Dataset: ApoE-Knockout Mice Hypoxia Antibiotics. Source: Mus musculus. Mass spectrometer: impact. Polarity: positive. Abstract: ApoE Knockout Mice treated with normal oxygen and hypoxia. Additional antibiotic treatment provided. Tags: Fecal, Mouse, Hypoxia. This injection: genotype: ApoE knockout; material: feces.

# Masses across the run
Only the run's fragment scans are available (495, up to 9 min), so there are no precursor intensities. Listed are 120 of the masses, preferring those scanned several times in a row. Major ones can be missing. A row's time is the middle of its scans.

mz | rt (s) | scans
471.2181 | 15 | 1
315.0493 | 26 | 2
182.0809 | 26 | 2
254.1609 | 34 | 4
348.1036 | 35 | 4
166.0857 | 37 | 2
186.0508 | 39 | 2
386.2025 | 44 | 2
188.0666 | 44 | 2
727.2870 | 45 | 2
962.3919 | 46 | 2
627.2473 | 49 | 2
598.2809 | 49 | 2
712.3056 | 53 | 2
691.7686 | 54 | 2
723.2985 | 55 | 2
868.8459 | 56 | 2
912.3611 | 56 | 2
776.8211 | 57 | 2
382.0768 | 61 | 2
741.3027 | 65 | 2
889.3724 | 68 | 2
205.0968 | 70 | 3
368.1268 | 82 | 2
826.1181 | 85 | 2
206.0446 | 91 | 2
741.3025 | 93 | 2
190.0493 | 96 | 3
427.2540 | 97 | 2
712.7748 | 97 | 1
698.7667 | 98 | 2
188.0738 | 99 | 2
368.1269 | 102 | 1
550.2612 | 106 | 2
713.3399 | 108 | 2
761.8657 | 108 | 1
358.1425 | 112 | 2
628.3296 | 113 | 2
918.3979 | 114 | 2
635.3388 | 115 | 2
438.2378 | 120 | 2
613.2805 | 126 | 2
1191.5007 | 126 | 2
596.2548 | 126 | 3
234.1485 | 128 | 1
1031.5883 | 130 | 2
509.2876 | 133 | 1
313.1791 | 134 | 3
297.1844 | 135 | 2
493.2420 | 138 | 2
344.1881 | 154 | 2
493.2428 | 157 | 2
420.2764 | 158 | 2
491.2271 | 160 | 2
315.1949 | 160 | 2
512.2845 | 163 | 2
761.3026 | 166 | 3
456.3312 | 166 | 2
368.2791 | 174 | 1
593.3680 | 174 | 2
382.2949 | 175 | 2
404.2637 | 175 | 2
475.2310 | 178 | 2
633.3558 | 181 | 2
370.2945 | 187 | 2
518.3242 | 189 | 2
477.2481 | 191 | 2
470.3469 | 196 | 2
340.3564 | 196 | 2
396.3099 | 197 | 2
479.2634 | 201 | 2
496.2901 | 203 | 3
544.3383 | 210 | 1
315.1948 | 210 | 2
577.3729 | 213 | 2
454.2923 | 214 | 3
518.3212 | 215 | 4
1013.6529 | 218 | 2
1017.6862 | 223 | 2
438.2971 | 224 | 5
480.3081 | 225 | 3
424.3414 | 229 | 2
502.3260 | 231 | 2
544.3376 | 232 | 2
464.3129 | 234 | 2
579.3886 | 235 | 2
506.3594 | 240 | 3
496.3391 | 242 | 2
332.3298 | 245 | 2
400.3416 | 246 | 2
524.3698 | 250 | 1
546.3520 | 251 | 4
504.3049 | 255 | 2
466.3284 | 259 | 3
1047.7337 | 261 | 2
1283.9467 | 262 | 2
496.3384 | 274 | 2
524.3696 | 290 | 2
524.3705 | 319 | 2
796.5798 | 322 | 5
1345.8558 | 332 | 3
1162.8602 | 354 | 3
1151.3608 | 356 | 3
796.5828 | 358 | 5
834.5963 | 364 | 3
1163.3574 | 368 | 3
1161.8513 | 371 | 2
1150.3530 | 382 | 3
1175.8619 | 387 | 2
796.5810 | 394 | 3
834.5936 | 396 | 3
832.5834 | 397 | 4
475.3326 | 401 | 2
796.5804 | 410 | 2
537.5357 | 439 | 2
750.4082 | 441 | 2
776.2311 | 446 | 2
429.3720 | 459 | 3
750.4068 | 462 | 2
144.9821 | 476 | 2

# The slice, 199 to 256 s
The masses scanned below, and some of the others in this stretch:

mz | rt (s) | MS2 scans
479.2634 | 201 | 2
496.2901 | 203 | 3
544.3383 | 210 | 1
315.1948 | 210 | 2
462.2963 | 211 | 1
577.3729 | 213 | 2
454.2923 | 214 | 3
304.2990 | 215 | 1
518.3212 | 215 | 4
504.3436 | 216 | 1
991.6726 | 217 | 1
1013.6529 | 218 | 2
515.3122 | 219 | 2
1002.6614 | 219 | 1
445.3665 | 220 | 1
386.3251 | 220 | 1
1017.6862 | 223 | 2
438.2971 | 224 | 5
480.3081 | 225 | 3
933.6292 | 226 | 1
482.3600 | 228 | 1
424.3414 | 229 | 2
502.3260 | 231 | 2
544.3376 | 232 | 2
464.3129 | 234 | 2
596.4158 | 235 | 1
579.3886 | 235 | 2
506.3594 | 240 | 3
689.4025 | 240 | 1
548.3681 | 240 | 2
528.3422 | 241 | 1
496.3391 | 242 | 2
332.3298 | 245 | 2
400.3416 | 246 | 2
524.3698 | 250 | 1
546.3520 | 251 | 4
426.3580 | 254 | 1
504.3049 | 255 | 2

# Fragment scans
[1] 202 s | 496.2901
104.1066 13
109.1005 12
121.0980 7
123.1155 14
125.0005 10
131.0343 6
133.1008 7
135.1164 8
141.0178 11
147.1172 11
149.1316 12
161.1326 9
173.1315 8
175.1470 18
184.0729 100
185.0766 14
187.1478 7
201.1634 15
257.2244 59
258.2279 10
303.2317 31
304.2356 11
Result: Low-mass fragments fit 173.1315 C13H17+, 161.1326 C12H17+, 149.1316 C11H17+, 147.1172 C11H15+, 135.1164 C10H15+, 133.1008 C10H13+, 123.1155 C9H15+, 109.1005 C8H13+, 104.1066 C5H14NO+.

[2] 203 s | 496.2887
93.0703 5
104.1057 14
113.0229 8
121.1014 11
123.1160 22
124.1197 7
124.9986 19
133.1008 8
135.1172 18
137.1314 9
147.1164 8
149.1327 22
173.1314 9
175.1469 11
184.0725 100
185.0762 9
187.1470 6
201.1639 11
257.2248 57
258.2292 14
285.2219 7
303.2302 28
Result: Low-mass fragments fit 173.1314 C13H17+, 149.1327 C11H17+, 147.1164 C11H15+, 137.1314 C10H17+, 135.1172 C10H15+, 133.1008 C10H13+, 123.1160 C9H15+, 121.1014 C9H13+, 113.0229 C5H5O3+, 104.1057 C5H14NO+.

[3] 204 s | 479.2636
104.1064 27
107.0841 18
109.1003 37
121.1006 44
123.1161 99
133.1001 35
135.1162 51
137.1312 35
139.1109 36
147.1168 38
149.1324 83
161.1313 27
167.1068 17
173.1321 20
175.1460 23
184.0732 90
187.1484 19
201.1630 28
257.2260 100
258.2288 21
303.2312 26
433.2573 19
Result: Losses from the precursor: CH2O2 to 433.2573, C6H8O6 to 303.2312. Low-mass fragments fit 173.1321 C13H17+, 167.1068 C10H15O2+, 161.1313 C12H17+, 149.1324 C11H17+, 147.1168 C11H15+, 137.1312 C10H17+, 135.1162 C10H15+, 133.1001 C10H13+, 123.1161 C9H15+, 121.1006 C9H13+, 109.1003 C8H13+, 104.1064 C5H14NO+. Possible markers: 104.1064 (choline).

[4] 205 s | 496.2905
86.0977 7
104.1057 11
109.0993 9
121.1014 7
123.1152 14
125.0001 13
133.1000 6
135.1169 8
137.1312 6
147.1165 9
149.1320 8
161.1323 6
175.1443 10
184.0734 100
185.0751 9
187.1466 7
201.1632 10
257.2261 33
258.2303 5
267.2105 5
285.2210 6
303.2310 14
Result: Low-mass fragments fit 161.1323 C12H17+, 149.1320 C11H17+, 147.1165 C11H15+, 137.1312 C10H17+, 135.1169 C10H15+, 133.1000 C10H13+, 121.1014 C9H13+, 104.1057 C5H14NO+.

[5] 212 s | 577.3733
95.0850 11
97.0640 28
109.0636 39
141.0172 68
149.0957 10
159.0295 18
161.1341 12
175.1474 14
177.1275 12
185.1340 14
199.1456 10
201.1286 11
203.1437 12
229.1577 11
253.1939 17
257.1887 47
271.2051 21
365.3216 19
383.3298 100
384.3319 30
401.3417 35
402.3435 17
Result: Ion C33H53O8+, likely [M+H]+ of C33H52O8; structure open.
Peaks:
401.3417 = C27H45O2+
383.3298 = C27H43O+
271.2051 = C19H27O+
257.1887 = C18H25O+
253.1939 = C19H25+
229.1577 = C16H21O+
177.1275 = C12H17O+
175.1474 = C13H19+
149.0957 = C10H13O+
141.0172 = C6H5O4+
109.0636 = C7H9O+
97.0640 = C6H9O+
95.0850 = C7H11+

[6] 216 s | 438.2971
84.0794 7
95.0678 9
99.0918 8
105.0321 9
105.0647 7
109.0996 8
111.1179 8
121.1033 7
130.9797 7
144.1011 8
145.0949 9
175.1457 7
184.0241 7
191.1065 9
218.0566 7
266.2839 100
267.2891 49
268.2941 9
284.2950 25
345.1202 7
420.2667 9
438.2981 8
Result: A weak lead: LPE O-16:1, C21H44NO6P, [M+H]+.
Peaks:
438.2981 = C21H45NO6P+ (precursor)
284.2950 = C18H38NO+
266.2839 = C18H36N+
218.0566 = C8H13NO4P+
191.1065 = C12H15O2+
144.1011 = C7H14NO2+
105.0321 = C7H5O+
84.0794 = C5H10N+

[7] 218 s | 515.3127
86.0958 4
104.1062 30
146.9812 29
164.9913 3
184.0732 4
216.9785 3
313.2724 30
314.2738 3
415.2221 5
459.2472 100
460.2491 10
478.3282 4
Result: Losses from the precursor: C4H8 to 459.2472. Low-mass fragments fit 104.1062 C5H14NO+. Possible markers: 104.1062 (choline).

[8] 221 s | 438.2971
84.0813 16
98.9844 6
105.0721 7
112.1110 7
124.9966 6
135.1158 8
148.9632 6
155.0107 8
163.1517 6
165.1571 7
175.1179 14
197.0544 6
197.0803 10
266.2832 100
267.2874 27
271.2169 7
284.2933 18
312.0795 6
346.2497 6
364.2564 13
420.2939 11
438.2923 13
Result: Likely the lipid LPE O-16:1 (C21H44NO6P, [M+H]+).
Peaks:
438.2923 = C21H45NO6P+ (precursor)
346.2497 = C18H37NO3P+ (loss of C3H8O3)
284.2933 = C18H38NO+
266.2832 = C18H36N+
155.0107 = C3H8O5P+
148.9632 = C3H2O5P+
135.1158 = C10H15+
112.1110 = C7H14N+
98.9844 = H4O4P+
84.0813 = C5H10N+

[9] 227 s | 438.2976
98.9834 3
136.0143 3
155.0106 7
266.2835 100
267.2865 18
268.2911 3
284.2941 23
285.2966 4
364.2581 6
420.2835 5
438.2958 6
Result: Tentative: LPE O-16:1 (C21H44NO6P, [M+H]+).
Peaks:
438.2958 = C21H45NO6P+ (precursor)
420.2835 = C21H43NO5P+ (loss of H2O)
364.2581 = C18H39NO4P+ (loss of C3H6O2)
284.2941 = C18H38NO+
266.2835 = C18H36N+
155.0106 = C3H8O5P+
98.9834 = H4O4P+

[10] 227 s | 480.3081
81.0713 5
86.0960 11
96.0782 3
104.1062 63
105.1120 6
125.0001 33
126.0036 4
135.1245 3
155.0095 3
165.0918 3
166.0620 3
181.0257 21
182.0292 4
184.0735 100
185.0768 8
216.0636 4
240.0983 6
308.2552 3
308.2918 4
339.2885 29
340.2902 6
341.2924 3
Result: The ion is C23H47NO7P+. Likely class: Glycerophospholipids.
Peaks:
339.2885 = C21H39O3+
240.0983 = C8H19NO5P+
184.0735 = C5H15NO4P+
181.0257 = C5H10O5P+
125.0001 = C2H6O4P+
104.1062 = C5H14NO+
86.0960 = C5H12N+

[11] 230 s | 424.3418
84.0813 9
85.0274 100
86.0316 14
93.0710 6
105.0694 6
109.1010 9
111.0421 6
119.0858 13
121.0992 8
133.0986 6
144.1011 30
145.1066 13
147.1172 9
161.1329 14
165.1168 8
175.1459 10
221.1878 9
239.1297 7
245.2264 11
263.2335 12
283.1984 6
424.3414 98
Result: The ion is C25H46NO4+.
Peaks:
424.3414 = C25H46NO4+ (precursor)
245.2264 = C18H29+
221.1878 = C15H25O+
147.1172 = C11H15+
144.1011 = C7H14NO2+
119.0858 = C9H11+
109.1010 = C8H13+
105.0694 = C8H9+
85.0274 = C4H5O2+
84.0813 = C5H10N+

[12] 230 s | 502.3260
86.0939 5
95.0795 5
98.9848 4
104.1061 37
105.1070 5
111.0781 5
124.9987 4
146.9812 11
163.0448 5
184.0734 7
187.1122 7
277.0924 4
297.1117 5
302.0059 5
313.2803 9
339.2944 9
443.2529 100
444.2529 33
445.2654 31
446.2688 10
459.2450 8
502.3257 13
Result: Ion C24H50NNaO6P+, likely [M+Na]+ of C24H50NO6P; structure open.
Peaks:
502.3257 = C24H50NNaO6P+ (precursor)
445.2654 = C21H43NaO6P+ (loss of C3H7N)
443.2529 = C21H41NaO6P+ (loss of C3H9N)
146.9812 = C2H5NaO4P+
111.0781 = C5H12NaO+
104.1061 = C5H14NO+

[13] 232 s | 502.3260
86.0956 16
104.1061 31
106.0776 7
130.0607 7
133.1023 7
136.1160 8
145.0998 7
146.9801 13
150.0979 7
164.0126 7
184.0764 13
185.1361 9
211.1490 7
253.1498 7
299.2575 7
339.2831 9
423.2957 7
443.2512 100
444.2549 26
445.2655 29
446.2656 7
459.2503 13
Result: A weak lead: LPC O-16:1, C24H50NO6P, [M+Na]+.
Peaks:
445.2655 = C21H43NaO6P+ (loss of C3H7N)
443.2512 = C21H41NaO6P+ (loss of C3H9N)
423.2957 = C23H45NaO3P+ (loss of CH5NO3)
299.2575 = C18H35O3+
146.9801 = C2H5NaO4P+
145.0998 = C11H13+
104.1061 = C5H14NO+
86.0956 = C5H12N+

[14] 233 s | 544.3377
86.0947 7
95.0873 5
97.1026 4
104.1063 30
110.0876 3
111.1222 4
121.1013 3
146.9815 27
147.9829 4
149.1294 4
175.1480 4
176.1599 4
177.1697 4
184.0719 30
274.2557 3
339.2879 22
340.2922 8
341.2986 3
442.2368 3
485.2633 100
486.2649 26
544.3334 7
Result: Ion C26H52NNaO7P+, likely [M+Na]+ of C26H52NO7P; structure open.
Peaks:
544.3334 = C26H52NNaO7P+ (precursor)
485.2633 = C23H43NaO7P+ (loss of C3H9N)
339.2879 = C21H39O3+
175.1480 = C13H19+
146.9815 = C2H5NaO4P+
104.1063 = C5H14NO+

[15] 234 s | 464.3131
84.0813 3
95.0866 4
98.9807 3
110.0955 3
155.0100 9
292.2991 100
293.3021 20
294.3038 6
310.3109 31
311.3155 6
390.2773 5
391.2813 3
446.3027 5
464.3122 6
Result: Ion C23H47NO6P+, likely [M+H]+ of C23H46NO6P; structure open.
Peaks:
464.3122 = C23H47NO6P+ (precursor)
446.3027 = C23H45NO5P+ (loss of H2O)
390.2773 = C20H41NO4P+ (loss of C3H6O2)
310.3109 = C20H40NO+
292.2991 = C20H38N+
155.0100 = C3H8O5P+
Possible structures for C23H46NO6P [M+H]+ (probability):
CCCCCC=CCC=CCCCCCCCCNCCOP(=O)(O)OCC(O)CO (in silico) 14%
something else 86%

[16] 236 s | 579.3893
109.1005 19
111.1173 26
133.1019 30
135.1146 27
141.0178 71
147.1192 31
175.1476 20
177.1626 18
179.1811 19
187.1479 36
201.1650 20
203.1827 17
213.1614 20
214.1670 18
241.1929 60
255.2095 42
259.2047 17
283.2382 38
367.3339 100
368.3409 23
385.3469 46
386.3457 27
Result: The ion is C33H55O8+. Likely class: Steroids and steroid derivatives.
Peaks:
385.3469 = C27H45O+
368.3409 = C27H44+•
367.3339 = C27H43+
259.2047 = C18H27O+
255.2095 = C19H27+
241.1929 = C18H25+
187.1479 = C14H19+
177.1626 = C13H21+
175.1476 = C13H19+
141.0178 = C6H5O4+
111.1173 = C8H15+
109.1005 = C8H13+

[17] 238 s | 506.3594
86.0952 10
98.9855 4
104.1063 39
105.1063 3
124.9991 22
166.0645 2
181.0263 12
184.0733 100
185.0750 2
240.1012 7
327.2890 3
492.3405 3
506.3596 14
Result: A weak lead: LPC O-18:2, C26H52NO6P, [M+H]+.
Peaks:
506.3596 = C26H53NO6P+ (precursor)
184.0733 = C5H15NO4P+
181.0263 = C5H10O5P+
124.9991 = C2H6O4P+
104.1063 = C5H14NO+
86.0952 = C5H12N+

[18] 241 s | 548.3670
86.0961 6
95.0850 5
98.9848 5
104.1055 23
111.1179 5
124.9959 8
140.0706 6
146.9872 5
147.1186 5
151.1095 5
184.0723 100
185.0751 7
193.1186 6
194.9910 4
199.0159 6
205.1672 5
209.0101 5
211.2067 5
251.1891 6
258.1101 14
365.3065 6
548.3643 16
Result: Level 3: LPC 20:2 | C28H54NO7P | [M+H]+.
Peaks:
548.3643 = C28H55NO7P+ (precursor)
184.0723 = C5H15NO4P+
140.0706 = C7H10NO2+
98.9848 = H4O4P+
95.0850 = C7H11+
86.0961 = C5H12N+

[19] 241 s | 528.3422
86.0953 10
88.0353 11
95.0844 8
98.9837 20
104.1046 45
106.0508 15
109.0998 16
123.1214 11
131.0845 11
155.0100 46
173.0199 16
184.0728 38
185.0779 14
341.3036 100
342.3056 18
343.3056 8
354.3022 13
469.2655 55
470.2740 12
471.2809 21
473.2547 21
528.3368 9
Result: Elutes with scan 17, and the two masses fit one molecule, C26H52NO6P, as [M+H]+ there and [M+Na]+ here. A weak lead: LPC O-18:2, C26H52NO6P, [M+Na]+. A better scan would help confirm this.
Peaks:
528.3368 = C26H52NNaO6P+ (precursor)
471.2809 = C23H45NaO6P+ (loss of C3H7N)
469.2655 = C23H43NaO6P+ (loss of C3H9N)
341.3036 = C21H41O3+
131.0845 = C10H11+
109.0998 = C8H13+
95.0844 = C7H11+
86.0953 = C5H12N+

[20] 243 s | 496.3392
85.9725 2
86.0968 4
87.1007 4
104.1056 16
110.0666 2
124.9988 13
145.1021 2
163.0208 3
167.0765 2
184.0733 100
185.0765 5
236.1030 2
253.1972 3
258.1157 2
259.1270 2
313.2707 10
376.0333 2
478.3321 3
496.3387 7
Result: lysophosphatidylcholine; LPC 16:0; C24H50NO7P; [M+H]+.
Peaks:
496.3387 = C24H51NO7P+ (precursor)
313.2707 = C19H37O3+
184.0733 = C5H15NO4P+
124.9988 = C2H6O4P+
104.1056 = C5H14NO+

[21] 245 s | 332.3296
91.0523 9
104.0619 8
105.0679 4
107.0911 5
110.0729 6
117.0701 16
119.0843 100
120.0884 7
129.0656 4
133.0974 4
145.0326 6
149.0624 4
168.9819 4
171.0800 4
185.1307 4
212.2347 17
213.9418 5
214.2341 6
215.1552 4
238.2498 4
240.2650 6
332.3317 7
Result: [M]+ of C23H42N; probably Benzyl-dimethyl-tetradecylammonium, CCCCCCCCCCCCCC[N+](C)(C)Cc1ccccc1 or a near isomer. A better scan would help confirm this.
Peaks:
332.3317 = C23H42N+ (precursor)
119.0843 = C9H11+
117.0701 = C9H9+

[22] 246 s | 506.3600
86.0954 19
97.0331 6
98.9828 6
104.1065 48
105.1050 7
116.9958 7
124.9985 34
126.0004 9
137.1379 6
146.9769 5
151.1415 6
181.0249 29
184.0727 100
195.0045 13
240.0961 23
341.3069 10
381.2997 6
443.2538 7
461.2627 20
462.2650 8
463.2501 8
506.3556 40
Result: Likely the lipid LPC O-18:2 (C26H52NO6P, [M+H]+).
Peaks:
506.3556 = C26H53NO6P+ (precursor)
341.3069 = C24H39N+•
195.0045 = C5H8O6P+
184.0727 = C5H15NO4P+
181.0249 = C5H10O5P+
124.9985 = C2H6O4P+
104.1065 = C5H14NO+
98.9828 = H4O4P+
86.0954 = C5H12N+

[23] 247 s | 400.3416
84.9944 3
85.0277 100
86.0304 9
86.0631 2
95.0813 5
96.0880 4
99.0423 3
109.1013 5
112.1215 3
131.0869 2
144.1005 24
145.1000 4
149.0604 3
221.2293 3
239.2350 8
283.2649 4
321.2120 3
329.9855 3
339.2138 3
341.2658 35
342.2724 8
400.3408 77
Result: Fragments are those of a acylcarnitine. Mass fits CAR 16:0, C23H45NO4, as [M+H]+.
Peaks:
400.3408 = C23H46NO4+ (precursor)
341.2658 = C20H37O4+ (loss of C3H9N)
239.2350 = C16H31O+
145.1000 = C11H13+
144.1005 = C7H14NO2+
109.1013 = C8H13+
85.0277 = C4H5O2+

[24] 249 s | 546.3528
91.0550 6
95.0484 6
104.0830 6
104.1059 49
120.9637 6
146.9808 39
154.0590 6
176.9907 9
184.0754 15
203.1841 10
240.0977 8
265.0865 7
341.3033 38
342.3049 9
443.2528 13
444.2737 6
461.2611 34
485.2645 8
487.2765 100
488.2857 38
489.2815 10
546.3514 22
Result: A weak lead: LPC 18:0, C26H54NO7P, [M+Na]+.
Peaks:
546.3514 = C26H54NNaO7P+ (precursor)
487.2765 = C23H45NaO7P+ (loss of C3H9N)
461.2611 = C21H43NaO7P+ (loss of C5H11N)
443.2528 = C21H41NaO6P+
341.3033 = C21H41O3+
184.0754 = C12H10NO+
176.9907 = C3H7NaO5P+
146.9808 = C2H5NaO4P+
104.1059 = C5H14NO+
95.0484 = C6H7O+

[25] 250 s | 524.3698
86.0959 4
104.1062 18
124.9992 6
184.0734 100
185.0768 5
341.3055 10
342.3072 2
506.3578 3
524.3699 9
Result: Appears at about the same time as scan 24, and together they fit one molecule, C26H54NO7P, as [M+Na]+ there and [M+H]+ here. LPC 18:0, C26H54NO7P, [M+H]+; lysophosphatidylcholine by its class-specific fragments. The spectrum gives chain length, not branching or attachment site.
Peaks:
524.3699 = C26H55NO7P+ (precursor)
184.0734 = C5H15NO4P+
124.9992 = C2H6O4P+
104.1062 = C5H14NO+
86.0959 = C5H12N+

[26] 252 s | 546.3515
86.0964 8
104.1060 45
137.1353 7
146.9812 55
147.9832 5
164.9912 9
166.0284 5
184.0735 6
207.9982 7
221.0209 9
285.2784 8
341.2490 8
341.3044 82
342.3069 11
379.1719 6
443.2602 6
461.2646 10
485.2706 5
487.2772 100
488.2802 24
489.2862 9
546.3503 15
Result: Comes out with scan 25, and the two masses fit one molecule, C26H54NO7P, as [M+H]+ there and [M+Na]+ here. Level 3: C26H54NO7P | [M+Na]+ | LPC 18:0 or isomer.
Peaks:
546.3503 = C26H54NNaO7P+ (precursor)
487.2772 = C23H45NaO7P+ (loss of C3H9N)
341.3044 = C21H41O3+
146.9812 = C2H5NaO4P+
104.1060 = C5H14NO+
86.0964 = C5H12N+

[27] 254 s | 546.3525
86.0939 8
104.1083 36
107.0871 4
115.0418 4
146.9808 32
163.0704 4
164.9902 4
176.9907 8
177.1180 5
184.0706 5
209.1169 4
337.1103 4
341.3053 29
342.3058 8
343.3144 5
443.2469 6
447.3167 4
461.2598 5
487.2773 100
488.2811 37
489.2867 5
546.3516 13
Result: Appears at about the same time as scan 25, and the two masses fit one molecule, C26H54NO7P, as [M+H]+ there and [M+Na]+ here. A weak lead: LPC 18:0, C26H54NO7P, [M+Na]+.
Peaks:
546.3516 = C26H54NNaO7P+ (precursor)
487.2773 = C23H45NaO7P+ (loss of C3H9N)
461.2598 = C21H43NaO7P+ (loss of C5H11N)
341.3053 = C21H41O3+
176.9907 = C3H7NaO5P+
146.9808 = C2H5NaO4P+

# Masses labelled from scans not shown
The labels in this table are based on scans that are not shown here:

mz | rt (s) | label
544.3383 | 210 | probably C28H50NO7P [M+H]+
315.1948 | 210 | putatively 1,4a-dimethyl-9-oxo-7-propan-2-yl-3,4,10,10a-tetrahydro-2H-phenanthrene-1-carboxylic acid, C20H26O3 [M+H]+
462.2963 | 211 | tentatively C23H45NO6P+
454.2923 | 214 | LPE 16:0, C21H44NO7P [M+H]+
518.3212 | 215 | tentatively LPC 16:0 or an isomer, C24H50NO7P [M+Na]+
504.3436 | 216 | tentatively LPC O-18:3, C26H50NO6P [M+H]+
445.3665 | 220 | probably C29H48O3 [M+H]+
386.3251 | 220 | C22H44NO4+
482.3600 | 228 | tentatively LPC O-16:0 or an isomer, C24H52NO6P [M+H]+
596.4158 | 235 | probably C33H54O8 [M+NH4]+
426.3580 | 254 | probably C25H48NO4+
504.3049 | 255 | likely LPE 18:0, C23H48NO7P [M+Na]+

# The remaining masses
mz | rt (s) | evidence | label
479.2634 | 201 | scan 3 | no label
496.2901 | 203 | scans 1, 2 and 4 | no label
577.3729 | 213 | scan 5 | probably C33H52O8 [M+H]+
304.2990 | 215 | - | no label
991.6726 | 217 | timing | probably [2M+H]+ of the molecule that gives 518.3212 (tentatively LPC 16:0 or an isomer)
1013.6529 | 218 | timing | probably [2M+Na]+ of the molecule that gives 518.3212 (tentatively LPC 16:0 or an isomer)
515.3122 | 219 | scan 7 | no label
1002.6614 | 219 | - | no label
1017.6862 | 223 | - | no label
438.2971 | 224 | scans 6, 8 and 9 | likely LPE O-16:1, C21H44NO6P [M+H]+
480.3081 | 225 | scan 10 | C23H47NO7P+
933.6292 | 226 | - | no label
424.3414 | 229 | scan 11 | C25H46NO4+
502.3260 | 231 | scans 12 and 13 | tentatively LPC O-16:1, C24H50NO6P [M+Na]+
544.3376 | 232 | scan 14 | probably C26H52NO7P [M+Na]+
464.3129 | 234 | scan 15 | probably C23H46NO6P [M+H]+
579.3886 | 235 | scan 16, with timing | probably [M+H]+ of the molecule that gives 596.4158 (C33H54O8)
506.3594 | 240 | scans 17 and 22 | likely LPC O-18:2, C26H52NO6P [M+H]+
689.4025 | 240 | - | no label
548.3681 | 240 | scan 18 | LPC 20:2, C28H54NO7P [M+H]+
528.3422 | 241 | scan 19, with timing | probably [M+Na]+ of the molecule that gives 506.3594 (likely LPC O-18:2)
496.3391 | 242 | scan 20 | LPC 16:0, C24H50NO7P [M+H]+
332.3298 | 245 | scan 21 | likely Benzyl-dimethyl-tetradecylammonium or an isomer, C23H42N [M]+, usually a lab contaminant
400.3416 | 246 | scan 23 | CAR 16:0, C23H45NO4 [M+H]+
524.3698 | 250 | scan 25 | LPC 18:0, C26H54NO7P [M+H]+
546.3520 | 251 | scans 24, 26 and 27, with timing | probably [M+Na]+ of the molecule that gives 524.3698 (LPC 18:0)

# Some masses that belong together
- At 215 s, 3 masses probably come from one molecule, tentatively LPC 16:0 or an isomer (C24H50NO7P): 518.3212 [M+Na]+, 991.6726 [2M+H]+ and 1013.6529 [2M+Na]+.
- At 235 s, 2 masses probably come from one molecule, C33H54O8: 596.4158 [M+NH4]+ and 579.3886 [M+H]+.
- At 240 s, 2 masses probably come from one molecule, likely LPC O-18:2 (C26H52NO6P): 506.3594 [M+H]+ and 528.3422 [M+Na]+.
- At 250 s, 2 masses probably come from one molecule, LPC 18:0 (C26H54NO7P): 524.3698 [M+H]+ and 546.3520 [M+Na]+.